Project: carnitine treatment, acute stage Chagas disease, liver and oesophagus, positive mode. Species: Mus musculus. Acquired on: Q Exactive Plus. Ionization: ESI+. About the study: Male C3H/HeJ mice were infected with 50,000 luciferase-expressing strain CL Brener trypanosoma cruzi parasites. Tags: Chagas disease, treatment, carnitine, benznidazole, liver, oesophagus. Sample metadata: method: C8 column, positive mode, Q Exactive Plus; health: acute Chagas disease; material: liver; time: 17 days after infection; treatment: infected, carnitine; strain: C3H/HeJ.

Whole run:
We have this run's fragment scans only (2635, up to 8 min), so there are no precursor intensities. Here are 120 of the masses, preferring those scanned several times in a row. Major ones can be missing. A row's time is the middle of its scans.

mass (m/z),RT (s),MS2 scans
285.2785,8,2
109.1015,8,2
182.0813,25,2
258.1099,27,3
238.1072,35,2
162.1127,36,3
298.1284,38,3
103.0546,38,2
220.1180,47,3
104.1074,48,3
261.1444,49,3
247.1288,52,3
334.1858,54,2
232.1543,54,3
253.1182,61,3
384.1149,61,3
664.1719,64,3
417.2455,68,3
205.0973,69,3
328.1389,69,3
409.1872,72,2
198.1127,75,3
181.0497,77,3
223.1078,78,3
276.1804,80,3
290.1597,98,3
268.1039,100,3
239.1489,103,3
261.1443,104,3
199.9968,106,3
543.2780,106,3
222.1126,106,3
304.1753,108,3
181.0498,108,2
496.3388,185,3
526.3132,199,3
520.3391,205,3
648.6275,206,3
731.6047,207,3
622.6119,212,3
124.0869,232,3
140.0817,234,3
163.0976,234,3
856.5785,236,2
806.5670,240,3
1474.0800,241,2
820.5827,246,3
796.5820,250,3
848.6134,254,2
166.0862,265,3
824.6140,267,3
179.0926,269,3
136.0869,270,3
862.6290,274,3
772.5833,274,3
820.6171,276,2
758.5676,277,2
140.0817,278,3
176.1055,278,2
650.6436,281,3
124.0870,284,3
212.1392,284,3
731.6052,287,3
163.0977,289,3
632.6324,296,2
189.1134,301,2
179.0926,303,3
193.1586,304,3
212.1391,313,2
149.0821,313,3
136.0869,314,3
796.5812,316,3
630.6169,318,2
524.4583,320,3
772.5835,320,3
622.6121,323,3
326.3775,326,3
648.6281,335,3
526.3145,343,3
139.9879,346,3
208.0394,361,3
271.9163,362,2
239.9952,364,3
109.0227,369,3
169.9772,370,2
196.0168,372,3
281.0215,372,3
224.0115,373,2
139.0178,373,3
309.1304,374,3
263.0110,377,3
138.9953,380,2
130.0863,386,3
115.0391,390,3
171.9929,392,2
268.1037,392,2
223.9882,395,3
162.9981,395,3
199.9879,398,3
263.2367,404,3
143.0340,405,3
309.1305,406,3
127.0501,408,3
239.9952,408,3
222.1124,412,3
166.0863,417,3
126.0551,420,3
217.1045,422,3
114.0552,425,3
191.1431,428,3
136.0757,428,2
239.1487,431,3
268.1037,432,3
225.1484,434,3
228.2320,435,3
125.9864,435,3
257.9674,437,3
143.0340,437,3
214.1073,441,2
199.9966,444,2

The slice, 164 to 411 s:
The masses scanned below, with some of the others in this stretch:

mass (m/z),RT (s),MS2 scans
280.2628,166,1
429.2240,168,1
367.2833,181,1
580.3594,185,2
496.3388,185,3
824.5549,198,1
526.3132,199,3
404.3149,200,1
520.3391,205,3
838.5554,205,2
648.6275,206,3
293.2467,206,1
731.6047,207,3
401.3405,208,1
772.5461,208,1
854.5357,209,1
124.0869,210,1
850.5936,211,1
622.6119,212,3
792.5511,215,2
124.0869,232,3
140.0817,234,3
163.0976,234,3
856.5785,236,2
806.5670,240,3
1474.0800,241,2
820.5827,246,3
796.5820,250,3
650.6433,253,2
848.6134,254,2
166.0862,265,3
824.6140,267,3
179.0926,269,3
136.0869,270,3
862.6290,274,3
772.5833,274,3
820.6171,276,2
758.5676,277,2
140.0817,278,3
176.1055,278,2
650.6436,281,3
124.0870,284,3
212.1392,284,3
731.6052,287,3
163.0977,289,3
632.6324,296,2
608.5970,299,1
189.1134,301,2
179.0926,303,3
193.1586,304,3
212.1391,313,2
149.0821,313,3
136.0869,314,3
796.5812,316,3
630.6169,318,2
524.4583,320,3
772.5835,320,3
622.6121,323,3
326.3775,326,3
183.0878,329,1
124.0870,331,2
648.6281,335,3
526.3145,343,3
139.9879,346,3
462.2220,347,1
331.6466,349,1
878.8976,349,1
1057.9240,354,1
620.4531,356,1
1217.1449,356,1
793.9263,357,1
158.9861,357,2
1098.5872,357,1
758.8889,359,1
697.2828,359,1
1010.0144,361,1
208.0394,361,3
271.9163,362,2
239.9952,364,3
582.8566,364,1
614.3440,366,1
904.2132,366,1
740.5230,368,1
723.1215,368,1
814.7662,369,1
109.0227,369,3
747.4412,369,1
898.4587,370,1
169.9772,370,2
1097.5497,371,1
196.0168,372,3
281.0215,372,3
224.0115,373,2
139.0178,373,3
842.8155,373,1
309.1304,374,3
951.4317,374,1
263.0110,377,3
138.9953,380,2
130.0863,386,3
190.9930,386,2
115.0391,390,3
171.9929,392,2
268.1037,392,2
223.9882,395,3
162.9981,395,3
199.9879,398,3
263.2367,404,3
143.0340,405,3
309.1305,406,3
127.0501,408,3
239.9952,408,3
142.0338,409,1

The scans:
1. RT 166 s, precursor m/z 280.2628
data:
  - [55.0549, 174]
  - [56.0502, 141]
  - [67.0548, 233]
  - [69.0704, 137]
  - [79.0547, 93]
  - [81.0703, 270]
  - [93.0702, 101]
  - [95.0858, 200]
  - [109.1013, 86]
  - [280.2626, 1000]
A weak lead: SPB 18:2;O2, C18H35NO2, [M+H-H2O]+. Estimated probability 0.67.
Peak formulas, by exact mass: 280.2626: C18H34NO+ (precursor) | 109.1013: C8H13+ | 95.0858: C7H11+ | 93.0702: C7H9+ | 81.0703: C6H9+ | 79.0547: C6H7+ | 69.0704: C5H9+ | 67.0548: C5H7+ | 56.0502: C3H6N+ | 55.0549: C4H7+

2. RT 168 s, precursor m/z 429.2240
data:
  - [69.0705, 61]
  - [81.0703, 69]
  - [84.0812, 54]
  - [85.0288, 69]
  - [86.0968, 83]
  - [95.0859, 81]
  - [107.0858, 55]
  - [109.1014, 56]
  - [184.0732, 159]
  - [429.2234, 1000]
Fragments with one fitting formula: 109.1014 C8H13+, 107.0858 C8H11+, 95.0859 C7H11+, 86.0968 C5H12N+, 85.0288 C4H5O2+, 84.0812 C5H10N+, 81.0703 C6H9+, 69.0705 C5H9+. No formula scored well. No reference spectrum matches.

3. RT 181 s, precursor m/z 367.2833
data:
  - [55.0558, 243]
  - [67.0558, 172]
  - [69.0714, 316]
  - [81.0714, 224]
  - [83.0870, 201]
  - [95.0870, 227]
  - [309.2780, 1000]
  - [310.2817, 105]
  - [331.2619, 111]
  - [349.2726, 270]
Ion formula C22H39O4+; adduct and structure open. This scan alone may not settle the call.

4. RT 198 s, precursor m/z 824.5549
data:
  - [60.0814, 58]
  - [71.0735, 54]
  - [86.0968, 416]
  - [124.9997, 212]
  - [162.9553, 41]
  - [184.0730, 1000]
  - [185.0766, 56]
Likely the lipid PC 36:2 (C44H84NO8P, [M+K]+). Another ion of the same compound would help confirm this. Estimated probability 0.82.
Peak formulas, by exact mass: 162.9553: C2H5KO4P+ | 86.0968: C5H12N+ | 60.0814: C3H10N+

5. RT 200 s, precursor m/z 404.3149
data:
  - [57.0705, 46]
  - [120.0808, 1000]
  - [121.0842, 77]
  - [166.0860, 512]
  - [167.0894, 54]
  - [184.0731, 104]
Phe-C16:0, C25H41NO3, [M+H]+, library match (level 2). SMILES CCCCCCCCCCCCCCCC(=O)NC(Cc1ccccc1)C(=O)O Ambiguous: FA 16:0 amide of phenylalanine fits too.
Peak formulas, by exact mass: 166.0860: C9H12NO2+ | 120.0808: C8H10N+ | 57.0705: C4H9+

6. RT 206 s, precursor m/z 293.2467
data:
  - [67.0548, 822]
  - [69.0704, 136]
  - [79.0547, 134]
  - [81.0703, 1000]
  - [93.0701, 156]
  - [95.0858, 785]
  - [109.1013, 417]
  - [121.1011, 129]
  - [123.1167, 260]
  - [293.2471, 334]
A weak lead: FA 18:3 methyl ester, C19H32O2, [M+H]+. Estimated probability 0.84.
Peak formulas, by exact mass: 293.2471: C19H33O2+ (precursor) | 123.1167: C9H15+ | 121.1011: C9H13+ | 109.1013: C8H13+ | 95.0858: C7H11+ | 93.0701: C7H9+ | 81.0703: C6H9+ | 79.0547: C6H7+ | 69.0704: C5H9+ | 67.0548: C5H7+

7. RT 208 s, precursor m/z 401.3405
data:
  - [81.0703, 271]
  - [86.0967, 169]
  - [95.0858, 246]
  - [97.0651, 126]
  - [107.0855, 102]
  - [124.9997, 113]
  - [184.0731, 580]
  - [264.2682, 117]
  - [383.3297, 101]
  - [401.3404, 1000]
Fragments with one fitting formula: 107.0855 C8H11+, 97.0651 C6H9O+, 95.0858 C7H11+, 86.0967 C5H12N+, 81.0703 C6H9+. No formula scored well. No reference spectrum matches.

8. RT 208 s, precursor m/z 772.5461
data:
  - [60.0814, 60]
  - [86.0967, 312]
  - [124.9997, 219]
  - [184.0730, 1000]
Likely the lipid PC 34:3;O (C42H78NO9P, [M+H]+). Estimated probability 0.87.
Peak formulas, by exact mass: 184.0730: C5H15NO4P+ | 124.9997: C2H6O4P+ | 86.0967: C5H12N+ | 60.0814: C3H10N+

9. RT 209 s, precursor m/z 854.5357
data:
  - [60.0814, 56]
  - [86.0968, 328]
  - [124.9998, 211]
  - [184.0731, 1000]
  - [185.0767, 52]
Fragments with one fitting formula: 86.0968 C5H12N+, 60.0814 C3H10N+. No formula scored well. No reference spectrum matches.

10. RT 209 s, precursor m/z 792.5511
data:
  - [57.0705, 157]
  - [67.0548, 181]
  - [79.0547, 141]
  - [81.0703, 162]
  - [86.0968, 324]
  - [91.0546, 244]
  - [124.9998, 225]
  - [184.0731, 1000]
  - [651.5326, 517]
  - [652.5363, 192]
Ion formula probably C45H79NO8P+. Estimated probability 0.85. Likely class: Glycerophospholipids.
Peak formulas, by exact mass: 184.0731: C5H15NO4P+ | 124.9998: C2H6O4P+ | 91.0546: C7H7+ | 86.0968: C5H12N+ | 81.0703: C6H9+ | 79.0547: C6H7+ | 67.0548: C5H7+ | 57.0705: C4H9+

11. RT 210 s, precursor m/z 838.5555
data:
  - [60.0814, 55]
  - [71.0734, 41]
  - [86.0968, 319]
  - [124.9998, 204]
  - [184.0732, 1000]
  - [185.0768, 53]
Ion formula probably C44H82NNaO10P+. Estimated probability 0.79. Likely class: Glycerophospholipids. Another ion of the same compound would help confirm this.
Peak formulas, by exact mass: 86.0968: C5H12N+ | 60.0814: C3H10N+

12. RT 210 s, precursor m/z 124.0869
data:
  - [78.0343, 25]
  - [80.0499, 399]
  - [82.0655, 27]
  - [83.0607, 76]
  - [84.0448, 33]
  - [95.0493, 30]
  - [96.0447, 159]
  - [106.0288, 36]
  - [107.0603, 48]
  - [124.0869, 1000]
Likely formula C6H9N3 ([M+H]+, ion C6H10N3+). Estimated probability 0.79.
Candidates for C6H9N3 [M+H]+, with the chance of each: 2,5-dimethylpyrimidin-4-amine, Cc1ncc(C)c(N)n1: 0.06 | 2,5-dimethyl-2H-pyrazin-3-imine, CC1=NC(=N)C(C)N=C1: 0.05 | 2,6-dimethyl-2H-pyrazin-3-imine, CC1=NC(C)C(=N)N=C1: 0.03 | none of these: 0.86
Peak formulas, by exact mass: 124.0869: C6H10N3+ (precursor) | 107.0603: C6H7N2+ (loss of NH3) | 83.0607: C4H7N2+ (loss of C2H3N) | 82.0655: C5H8N+ (loss of CH2N2) | 80.0499: C5H6N+ (loss of CH4N2) | 78.0343: C5H4N+ (loss of CH6N2)

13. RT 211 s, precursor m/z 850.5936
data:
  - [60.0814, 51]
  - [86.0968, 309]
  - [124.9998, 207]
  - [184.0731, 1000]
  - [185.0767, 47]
A weak lead: PC 40:6;O, C48H84NO9P, [M+H]+. Estimated probability 0.68.
Peak formulas, by exact mass: 184.0731: C5H15NO4P+ | 124.9998: C2H6O4P+ | 86.0968: C5H12N+ | 60.0814: C3H10N+

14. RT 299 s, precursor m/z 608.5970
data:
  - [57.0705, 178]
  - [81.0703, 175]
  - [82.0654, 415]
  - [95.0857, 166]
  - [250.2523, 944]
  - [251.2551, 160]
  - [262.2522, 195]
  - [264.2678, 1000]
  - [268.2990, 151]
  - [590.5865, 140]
A weak lead: Cer 39:1;O2, C39H77NO3, [M+H]+. Estimated probability 0.59.
Peak formulas, by exact mass: 590.5865: C39H76NO2+ (loss of H2O) | 268.2990: C18H38N+ | 264.2678: C18H34N+ | 262.2522: C18H32N+ | 250.2523: C17H32N+ | 95.0857: C7H11+ | 82.0654: C5H8N+ | 81.0703: C6H9+ | 57.0705: C4H9+

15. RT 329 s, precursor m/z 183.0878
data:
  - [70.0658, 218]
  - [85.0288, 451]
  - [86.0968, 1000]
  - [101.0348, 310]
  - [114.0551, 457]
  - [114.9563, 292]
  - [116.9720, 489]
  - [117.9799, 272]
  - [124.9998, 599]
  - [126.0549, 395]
Fragments with one fitting formula: 114.0551 C5H8NO2+, 101.0348 C3H5N2O2+, 86.0968 C5H12N+, 70.0658 C4H8N+. No formula scored well. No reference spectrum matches.

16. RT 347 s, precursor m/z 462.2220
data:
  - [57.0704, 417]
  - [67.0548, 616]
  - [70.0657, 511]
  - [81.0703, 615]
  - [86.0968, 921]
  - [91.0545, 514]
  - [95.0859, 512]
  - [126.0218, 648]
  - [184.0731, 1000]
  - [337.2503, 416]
Fragments with one fitting formula: 95.0859 C7H11+, 91.0545 C7H7+, 86.0968 C5H12N+, 81.0703 C6H9+, 70.0657 C4H8N+, 67.0548 C5H7+, 57.0704 C4H9+. Formula candidates: C23H32N3O7+ 0.28. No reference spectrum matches.

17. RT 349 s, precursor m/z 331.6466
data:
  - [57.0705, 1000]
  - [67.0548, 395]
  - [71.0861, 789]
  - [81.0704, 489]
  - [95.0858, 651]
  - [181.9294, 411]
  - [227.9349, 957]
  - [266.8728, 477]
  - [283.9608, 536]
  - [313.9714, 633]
Fragments with one fitting formula: 95.0858 C7H11+, 81.0704 C6H9+, 71.0861 C5H11+, 67.0548 C5H7+, 57.0705 C4H9+. No formula scored well. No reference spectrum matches.

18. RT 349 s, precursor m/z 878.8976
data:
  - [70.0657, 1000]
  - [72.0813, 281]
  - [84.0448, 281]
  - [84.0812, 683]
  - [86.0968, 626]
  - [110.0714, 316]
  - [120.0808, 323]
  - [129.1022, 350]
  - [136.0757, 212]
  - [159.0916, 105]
Fragments with one fitting formula: 159.0916 C10H11N2+, 120.0808 C8H10N+, 110.0714 C5H8N3+, 86.0968 C5H12N+, 84.0812 C5H10N+, 84.0448 C4H6NO+, 72.0813 C4H10N+, 70.0657 C4H8N+. No formula scored well. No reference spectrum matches.

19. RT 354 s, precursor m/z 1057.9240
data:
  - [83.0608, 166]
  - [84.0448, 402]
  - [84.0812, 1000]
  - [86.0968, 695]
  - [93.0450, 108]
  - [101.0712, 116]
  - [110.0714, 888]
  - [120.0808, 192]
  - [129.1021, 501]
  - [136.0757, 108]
Fragments with one fitting formula: 120.0808 C8H10N+, 110.0714 C5H8N3+, 101.0712 C4H9N2O+, 93.0450 C5H5N2+, 86.0968 C5H12N+, 84.0812 C5H10N+, 84.0448 C4H6NO+, 83.0608 C4H7N2+. No formula scored well. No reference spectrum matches.

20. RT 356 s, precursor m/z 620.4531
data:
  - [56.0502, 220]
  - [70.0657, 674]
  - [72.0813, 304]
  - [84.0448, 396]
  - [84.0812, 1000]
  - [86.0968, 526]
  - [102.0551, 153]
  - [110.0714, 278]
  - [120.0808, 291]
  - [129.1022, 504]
Fragments with one fitting formula: 120.0808 C8H10N+, 110.0714 C5H8N3+, 102.0551 C4H8NO2+, 86.0968 C5H12N+, 84.0812 C5H10N+, 84.0448 C4H6NO+, 72.0813 C4H10N+, 70.0657 C4H8N+, 56.0502 C3H6N+. No formula scored well. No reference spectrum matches.

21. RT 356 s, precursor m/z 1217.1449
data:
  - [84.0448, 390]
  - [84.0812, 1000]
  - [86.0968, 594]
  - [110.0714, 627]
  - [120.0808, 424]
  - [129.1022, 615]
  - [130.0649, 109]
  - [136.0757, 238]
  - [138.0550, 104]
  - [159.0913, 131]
Fragments with one fitting formula: 159.0913 C10H11N2+, 130.0649 C9H8N+, 120.0808 C8H10N+, 110.0714 C5H8N3+, 86.0968 C5H12N+, 84.0812 C5H10N+, 84.0448 C4H6NO+. No formula scored well. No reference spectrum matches.

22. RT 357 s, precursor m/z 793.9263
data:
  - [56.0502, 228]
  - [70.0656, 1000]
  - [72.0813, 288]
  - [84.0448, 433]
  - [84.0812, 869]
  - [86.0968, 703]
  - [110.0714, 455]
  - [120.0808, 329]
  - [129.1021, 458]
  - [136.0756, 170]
Fragments with one fitting formula: 120.0808 C8H10N+, 110.0714 C5H8N3+, 86.0968 C5H12N+, 84.0812 C5H10N+, 84.0448 C4H6NO+, 72.0813 C4H10N+, 70.0656 C4H8N+, 56.0502 C3H6N+. No formula scored well. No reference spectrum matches.

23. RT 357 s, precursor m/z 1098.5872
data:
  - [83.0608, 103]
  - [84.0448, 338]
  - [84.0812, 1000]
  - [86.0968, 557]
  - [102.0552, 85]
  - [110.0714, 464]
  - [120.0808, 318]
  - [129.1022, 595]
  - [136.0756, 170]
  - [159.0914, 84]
Fragments with one fitting formula: 159.0914 C10H11N2+, 120.0808 C8H10N+, 110.0714 C5H8N3+, 102.0552 C4H8NO2+, 86.0968 C5H12N+, 84.0812 C5H10N+, 84.0448 C4H6NO+, 83.0608 C4H7N2+. No formula scored well. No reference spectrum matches.

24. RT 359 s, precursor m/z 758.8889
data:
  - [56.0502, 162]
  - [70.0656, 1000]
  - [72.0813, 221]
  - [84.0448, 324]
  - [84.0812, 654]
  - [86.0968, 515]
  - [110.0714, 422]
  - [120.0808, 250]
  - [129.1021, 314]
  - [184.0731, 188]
Fragments with one fitting formula: 120.0808 C8H10N+, 110.0714 C5H8N3+, 86.0968 C5H12N+, 84.0812 C5H10N+, 84.0448 C4H6NO+, 72.0813 C4H10N+, 70.0656 C4H8N+, 56.0502 C3H6N+. No formula scored well. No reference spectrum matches.

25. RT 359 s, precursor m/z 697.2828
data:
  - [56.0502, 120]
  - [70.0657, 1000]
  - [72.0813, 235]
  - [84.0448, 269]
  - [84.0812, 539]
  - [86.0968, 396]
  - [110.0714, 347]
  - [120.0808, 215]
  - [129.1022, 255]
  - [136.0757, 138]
Fragments with one fitting formula: 120.0808 C8H10N+, 110.0714 C5H8N3+, 86.0968 C5H12N+, 84.0812 C5H10N+, 84.0448 C4H6NO+, 72.0813 C4H10N+, 70.0657 C4H8N+, 56.0502 C3H6N+. No formula scored well. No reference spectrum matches.

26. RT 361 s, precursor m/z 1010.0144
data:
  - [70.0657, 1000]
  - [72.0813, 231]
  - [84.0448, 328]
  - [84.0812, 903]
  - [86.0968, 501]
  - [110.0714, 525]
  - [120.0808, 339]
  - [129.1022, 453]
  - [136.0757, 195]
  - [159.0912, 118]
Fragments with one fitting formula: 159.0912 C10H11N2+, 120.0808 C8H10N+, 110.0714 C5H8N3+, 86.0968 C5H12N+, 84.0812 C5H10N+, 84.0448 C4H6NO+, 72.0813 C4H10N+, 70.0657 C4H8N+. No formula scored well. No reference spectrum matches.

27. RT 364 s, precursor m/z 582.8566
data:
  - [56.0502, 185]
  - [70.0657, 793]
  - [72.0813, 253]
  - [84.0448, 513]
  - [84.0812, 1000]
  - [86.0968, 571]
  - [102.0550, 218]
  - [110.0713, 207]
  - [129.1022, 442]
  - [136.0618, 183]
Fragments with one fitting formula: 110.0713 C5H8N3+, 102.0550 C4H8NO2+, 86.0968 C5H12N+, 84.0812 C5H10N+, 84.0448 C4H6NO+, 72.0813 C4H10N+, 70.0657 C4H8N+, 56.0502 C3H6N+. No formula scored well. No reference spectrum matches.

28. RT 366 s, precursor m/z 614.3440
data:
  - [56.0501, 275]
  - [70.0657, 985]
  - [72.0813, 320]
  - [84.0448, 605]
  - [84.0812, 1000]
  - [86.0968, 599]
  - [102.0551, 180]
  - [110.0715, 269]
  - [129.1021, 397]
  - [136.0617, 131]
Fragments with one fitting formula: 110.0715 C5H8N3+, 102.0551 C4H8NO2+, 86.0968 C5H12N+, 84.0812 C5H10N+, 84.0448 C4H6NO+, 72.0813 C4H10N+, 70.0657 C4H8N+, 56.0501 C3H6N+. No formula scored well. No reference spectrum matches.

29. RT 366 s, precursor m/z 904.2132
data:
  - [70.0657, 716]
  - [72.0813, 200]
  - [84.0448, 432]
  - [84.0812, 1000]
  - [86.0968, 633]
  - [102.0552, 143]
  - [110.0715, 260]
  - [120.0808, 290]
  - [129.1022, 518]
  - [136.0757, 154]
Fragments with one fitting formula: 120.0808 C8H10N+, 110.0715 C5H8N3+, 102.0552 C4H8NO2+, 86.0968 C5H12N+, 84.0812 C5H10N+, 84.0448 C4H6NO+, 72.0813 C4H10N+, 70.0657 C4H8N+. No formula scored well. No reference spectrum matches.

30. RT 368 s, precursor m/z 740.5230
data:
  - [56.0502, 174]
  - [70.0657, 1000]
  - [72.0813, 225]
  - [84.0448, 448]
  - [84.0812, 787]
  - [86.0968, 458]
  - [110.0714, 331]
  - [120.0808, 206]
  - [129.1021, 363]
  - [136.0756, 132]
Ion formula probably C41H75NO8P+. Estimated probability 0.57.
Peak formulas, by exact mass: 136.0756: C8H10NO+ | 120.0808: C8H10N+ | 86.0968: C5H12N+ | 84.0812: C5H10N+ | 84.0448: C4H6NO+ | 72.0813: C4H10N+ | 70.0657: C4H8N+ | 56.0502: C3H6N+

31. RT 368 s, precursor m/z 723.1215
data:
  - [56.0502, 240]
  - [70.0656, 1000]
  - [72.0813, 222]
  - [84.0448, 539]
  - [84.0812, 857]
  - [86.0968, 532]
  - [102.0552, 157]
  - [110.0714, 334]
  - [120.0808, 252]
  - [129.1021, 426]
Fragments with one fitting formula: 120.0808 C8H10N+, 110.0714 C5H8N3+, 102.0552 C4H8NO2+, 86.0968 C5H12N+, 84.0812 C5H10N+, 84.0448 C4H6NO+, 72.0813 C4H10N+, 70.0656 C4H8N+, 56.0502 C3H6N+. No formula scored well. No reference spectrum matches.

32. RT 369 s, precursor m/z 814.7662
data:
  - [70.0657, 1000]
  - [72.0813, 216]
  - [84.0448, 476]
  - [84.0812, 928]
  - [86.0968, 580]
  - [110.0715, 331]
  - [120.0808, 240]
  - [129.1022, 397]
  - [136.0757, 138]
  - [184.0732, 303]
Fragments with one fitting formula: 120.0808 C8H10N+, 86.0968 C5H12N+, 84.0812 C5H10N+, 84.0448 C4H6NO+, 72.0813 C4H10N+, 70.0657 C4H8N+. No formula scored well. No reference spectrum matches.

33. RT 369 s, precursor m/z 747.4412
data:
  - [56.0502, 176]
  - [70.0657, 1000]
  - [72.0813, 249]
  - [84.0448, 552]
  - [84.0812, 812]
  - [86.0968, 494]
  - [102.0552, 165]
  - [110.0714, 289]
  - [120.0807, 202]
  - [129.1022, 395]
Fragments with one fitting formula: 120.0807 C8H10N+, 110.0714 C5H8N3+, 102.0552 C4H8NO2+, 86.0968 C5H12N+, 84.0812 C5H10N+, 84.0448 C4H6NO+, 72.0813 C4H10N+, 70.0657 C4H8N+, 56.0502 C3H6N+. No formula scored well. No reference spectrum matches.

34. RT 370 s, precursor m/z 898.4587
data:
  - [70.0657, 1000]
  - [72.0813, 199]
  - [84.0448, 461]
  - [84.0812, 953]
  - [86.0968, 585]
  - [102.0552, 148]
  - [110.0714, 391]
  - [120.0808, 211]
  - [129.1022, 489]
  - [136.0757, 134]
Fragments with one fitting formula: 120.0808 C8H10N+, 110.0714 C5H8N3+, 102.0552 C4H8NO2+, 86.0968 C5H12N+, 84.0812 C5H10N+, 84.0448 C4H6NO+, 72.0813 C4H10N+, 70.0657 C4H8N+. No formula scored well. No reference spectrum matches.

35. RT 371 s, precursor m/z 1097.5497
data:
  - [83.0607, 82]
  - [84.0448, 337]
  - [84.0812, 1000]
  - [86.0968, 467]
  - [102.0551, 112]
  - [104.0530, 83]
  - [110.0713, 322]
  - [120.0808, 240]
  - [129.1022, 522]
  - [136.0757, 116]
Fragments with one fitting formula: 120.0808 C8H10N+, 110.0713 C5H8N3+, 102.0551 C4H8NO2+, 86.0968 C5H12N+, 84.0812 C5H10N+, 84.0448 C4H6NO+, 83.0607 C4H7N2+. No formula scored well. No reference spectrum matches.

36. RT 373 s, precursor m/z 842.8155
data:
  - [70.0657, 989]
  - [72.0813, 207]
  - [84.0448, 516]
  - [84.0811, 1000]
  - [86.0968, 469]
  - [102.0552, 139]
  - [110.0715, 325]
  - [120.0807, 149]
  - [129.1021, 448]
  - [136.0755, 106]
Fragments with one fitting formula: 120.0807 C8H10N+, 102.0552 C4H8NO2+, 86.0968 C5H12N+, 84.0811 C5H10N+, 84.0448 C4H6NO+, 72.0813 C4H10N+, 70.0657 C4H8N+. No formula scored well. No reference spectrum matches.

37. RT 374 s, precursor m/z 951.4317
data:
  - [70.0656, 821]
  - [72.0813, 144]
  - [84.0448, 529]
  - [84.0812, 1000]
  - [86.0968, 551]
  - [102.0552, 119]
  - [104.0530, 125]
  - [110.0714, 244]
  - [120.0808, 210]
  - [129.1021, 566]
Fragments with one fitting formula: 120.0808 C8H10N+, 110.0714 C5H8N3+, 102.0552 C4H8NO2+, 86.0968 C5H12N+, 84.0812 C5H10N+, 84.0448 C4H6NO+, 72.0813 C4H10N+, 70.0656 C4H8N+. No formula scored well. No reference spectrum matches.

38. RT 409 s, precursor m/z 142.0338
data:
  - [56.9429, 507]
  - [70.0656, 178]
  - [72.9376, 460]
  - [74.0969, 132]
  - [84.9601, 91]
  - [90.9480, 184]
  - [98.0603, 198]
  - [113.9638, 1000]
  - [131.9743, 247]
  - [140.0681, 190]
Fragments with one fitting formula: 70.0656 C4H8N+. No formula scored well. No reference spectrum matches.

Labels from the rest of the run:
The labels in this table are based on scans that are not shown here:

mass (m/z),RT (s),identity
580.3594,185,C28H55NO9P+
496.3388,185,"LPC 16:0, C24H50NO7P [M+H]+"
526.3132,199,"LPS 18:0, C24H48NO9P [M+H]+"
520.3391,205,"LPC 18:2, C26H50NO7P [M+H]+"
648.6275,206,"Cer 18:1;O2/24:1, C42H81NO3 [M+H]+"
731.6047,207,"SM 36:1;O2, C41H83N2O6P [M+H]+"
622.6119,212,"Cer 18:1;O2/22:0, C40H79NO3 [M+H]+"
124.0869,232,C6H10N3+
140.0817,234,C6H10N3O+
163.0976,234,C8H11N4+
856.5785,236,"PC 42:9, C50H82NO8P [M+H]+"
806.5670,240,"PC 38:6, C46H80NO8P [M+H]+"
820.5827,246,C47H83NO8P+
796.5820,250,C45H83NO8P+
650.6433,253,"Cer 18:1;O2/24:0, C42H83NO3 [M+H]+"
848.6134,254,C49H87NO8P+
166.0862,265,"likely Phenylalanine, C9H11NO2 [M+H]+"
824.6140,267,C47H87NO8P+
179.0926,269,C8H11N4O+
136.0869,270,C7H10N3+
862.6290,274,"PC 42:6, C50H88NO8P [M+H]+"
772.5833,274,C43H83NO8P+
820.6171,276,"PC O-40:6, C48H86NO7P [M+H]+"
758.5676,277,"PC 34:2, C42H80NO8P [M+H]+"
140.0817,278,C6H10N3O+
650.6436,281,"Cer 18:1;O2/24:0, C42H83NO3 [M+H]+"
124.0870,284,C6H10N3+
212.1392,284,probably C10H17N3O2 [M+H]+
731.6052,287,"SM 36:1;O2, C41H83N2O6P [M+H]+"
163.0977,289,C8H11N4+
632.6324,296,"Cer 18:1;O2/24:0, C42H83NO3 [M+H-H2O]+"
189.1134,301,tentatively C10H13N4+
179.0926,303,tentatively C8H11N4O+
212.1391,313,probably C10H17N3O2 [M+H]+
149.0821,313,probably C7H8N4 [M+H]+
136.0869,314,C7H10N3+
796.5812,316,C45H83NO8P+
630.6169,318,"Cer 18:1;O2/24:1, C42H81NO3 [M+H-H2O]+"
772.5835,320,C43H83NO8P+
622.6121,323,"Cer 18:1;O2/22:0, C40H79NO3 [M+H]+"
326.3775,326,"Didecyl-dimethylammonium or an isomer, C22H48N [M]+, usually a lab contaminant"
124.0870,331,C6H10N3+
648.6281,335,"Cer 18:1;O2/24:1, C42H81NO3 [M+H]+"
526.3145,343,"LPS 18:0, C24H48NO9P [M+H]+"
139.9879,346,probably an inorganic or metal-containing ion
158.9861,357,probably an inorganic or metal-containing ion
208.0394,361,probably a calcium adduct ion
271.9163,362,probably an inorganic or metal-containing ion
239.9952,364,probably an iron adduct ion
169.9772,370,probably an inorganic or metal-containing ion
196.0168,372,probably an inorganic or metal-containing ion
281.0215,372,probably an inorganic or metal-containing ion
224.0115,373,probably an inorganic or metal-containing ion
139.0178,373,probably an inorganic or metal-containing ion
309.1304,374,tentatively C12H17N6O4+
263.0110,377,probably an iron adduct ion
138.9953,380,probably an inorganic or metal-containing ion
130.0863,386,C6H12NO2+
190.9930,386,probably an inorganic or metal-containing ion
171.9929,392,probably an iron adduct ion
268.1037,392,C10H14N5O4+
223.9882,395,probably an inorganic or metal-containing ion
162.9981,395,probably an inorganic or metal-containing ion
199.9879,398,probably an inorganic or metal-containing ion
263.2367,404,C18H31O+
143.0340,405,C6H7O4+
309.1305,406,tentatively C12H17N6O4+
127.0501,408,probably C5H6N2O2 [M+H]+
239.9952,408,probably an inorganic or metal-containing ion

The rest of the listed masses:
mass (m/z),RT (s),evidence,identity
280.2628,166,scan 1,"tentatively SPB 18:2;O2, C18H35NO2 [M+H-H2O]+"
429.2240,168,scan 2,unlabelled
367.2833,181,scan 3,probably C22H39O4+
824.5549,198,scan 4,"likely PC 36:2, C44H84NO8P [M+K]+"
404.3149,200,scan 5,"putatively Phe-C16:0 or an isomer, C25H41NO3 [M+H]+"
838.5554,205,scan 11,tentatively C44H82NNaO10P+
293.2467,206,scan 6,"tentatively FA 18:3 methyl ester, C19H32O2 [M+H]+"
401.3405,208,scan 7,unlabelled
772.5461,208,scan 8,"likely PC 34:3;O, C42H78NO9P [M+H]+"
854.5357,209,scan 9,unlabelled
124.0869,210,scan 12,probably C6H9N3 [M+H]+
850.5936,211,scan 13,"tentatively PC 40:6;O, C48H84NO9P [M+H]+"
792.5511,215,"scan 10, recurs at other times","tentatively C45H79NO8P+ (perhaps background, or a peak's tail)"
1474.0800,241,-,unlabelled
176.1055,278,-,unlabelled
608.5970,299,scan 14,"tentatively Cer 39:1;O2, C39H77NO3 [M+H]+"
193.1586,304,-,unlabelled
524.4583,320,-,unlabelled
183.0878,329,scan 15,unlabelled
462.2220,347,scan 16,unlabelled
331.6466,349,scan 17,unlabelled
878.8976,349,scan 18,unlabelled
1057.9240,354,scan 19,unlabelled
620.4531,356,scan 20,unlabelled
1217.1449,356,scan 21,unlabelled
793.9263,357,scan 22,unlabelled
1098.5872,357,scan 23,unlabelled
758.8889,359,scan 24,unlabelled
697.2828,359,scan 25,unlabelled
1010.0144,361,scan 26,unlabelled
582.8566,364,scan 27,unlabelled
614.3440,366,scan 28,unlabelled
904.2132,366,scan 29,unlabelled
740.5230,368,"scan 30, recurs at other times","tentatively C41H75NO8P+ (perhaps background, or a peak's tail)"
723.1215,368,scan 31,unlabelled
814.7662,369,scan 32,unlabelled
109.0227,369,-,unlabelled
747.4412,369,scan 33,unlabelled
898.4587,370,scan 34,unlabelled
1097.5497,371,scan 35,unlabelled
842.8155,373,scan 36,unlabelled
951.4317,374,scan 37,unlabelled
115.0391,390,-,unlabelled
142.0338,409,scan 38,unlabelled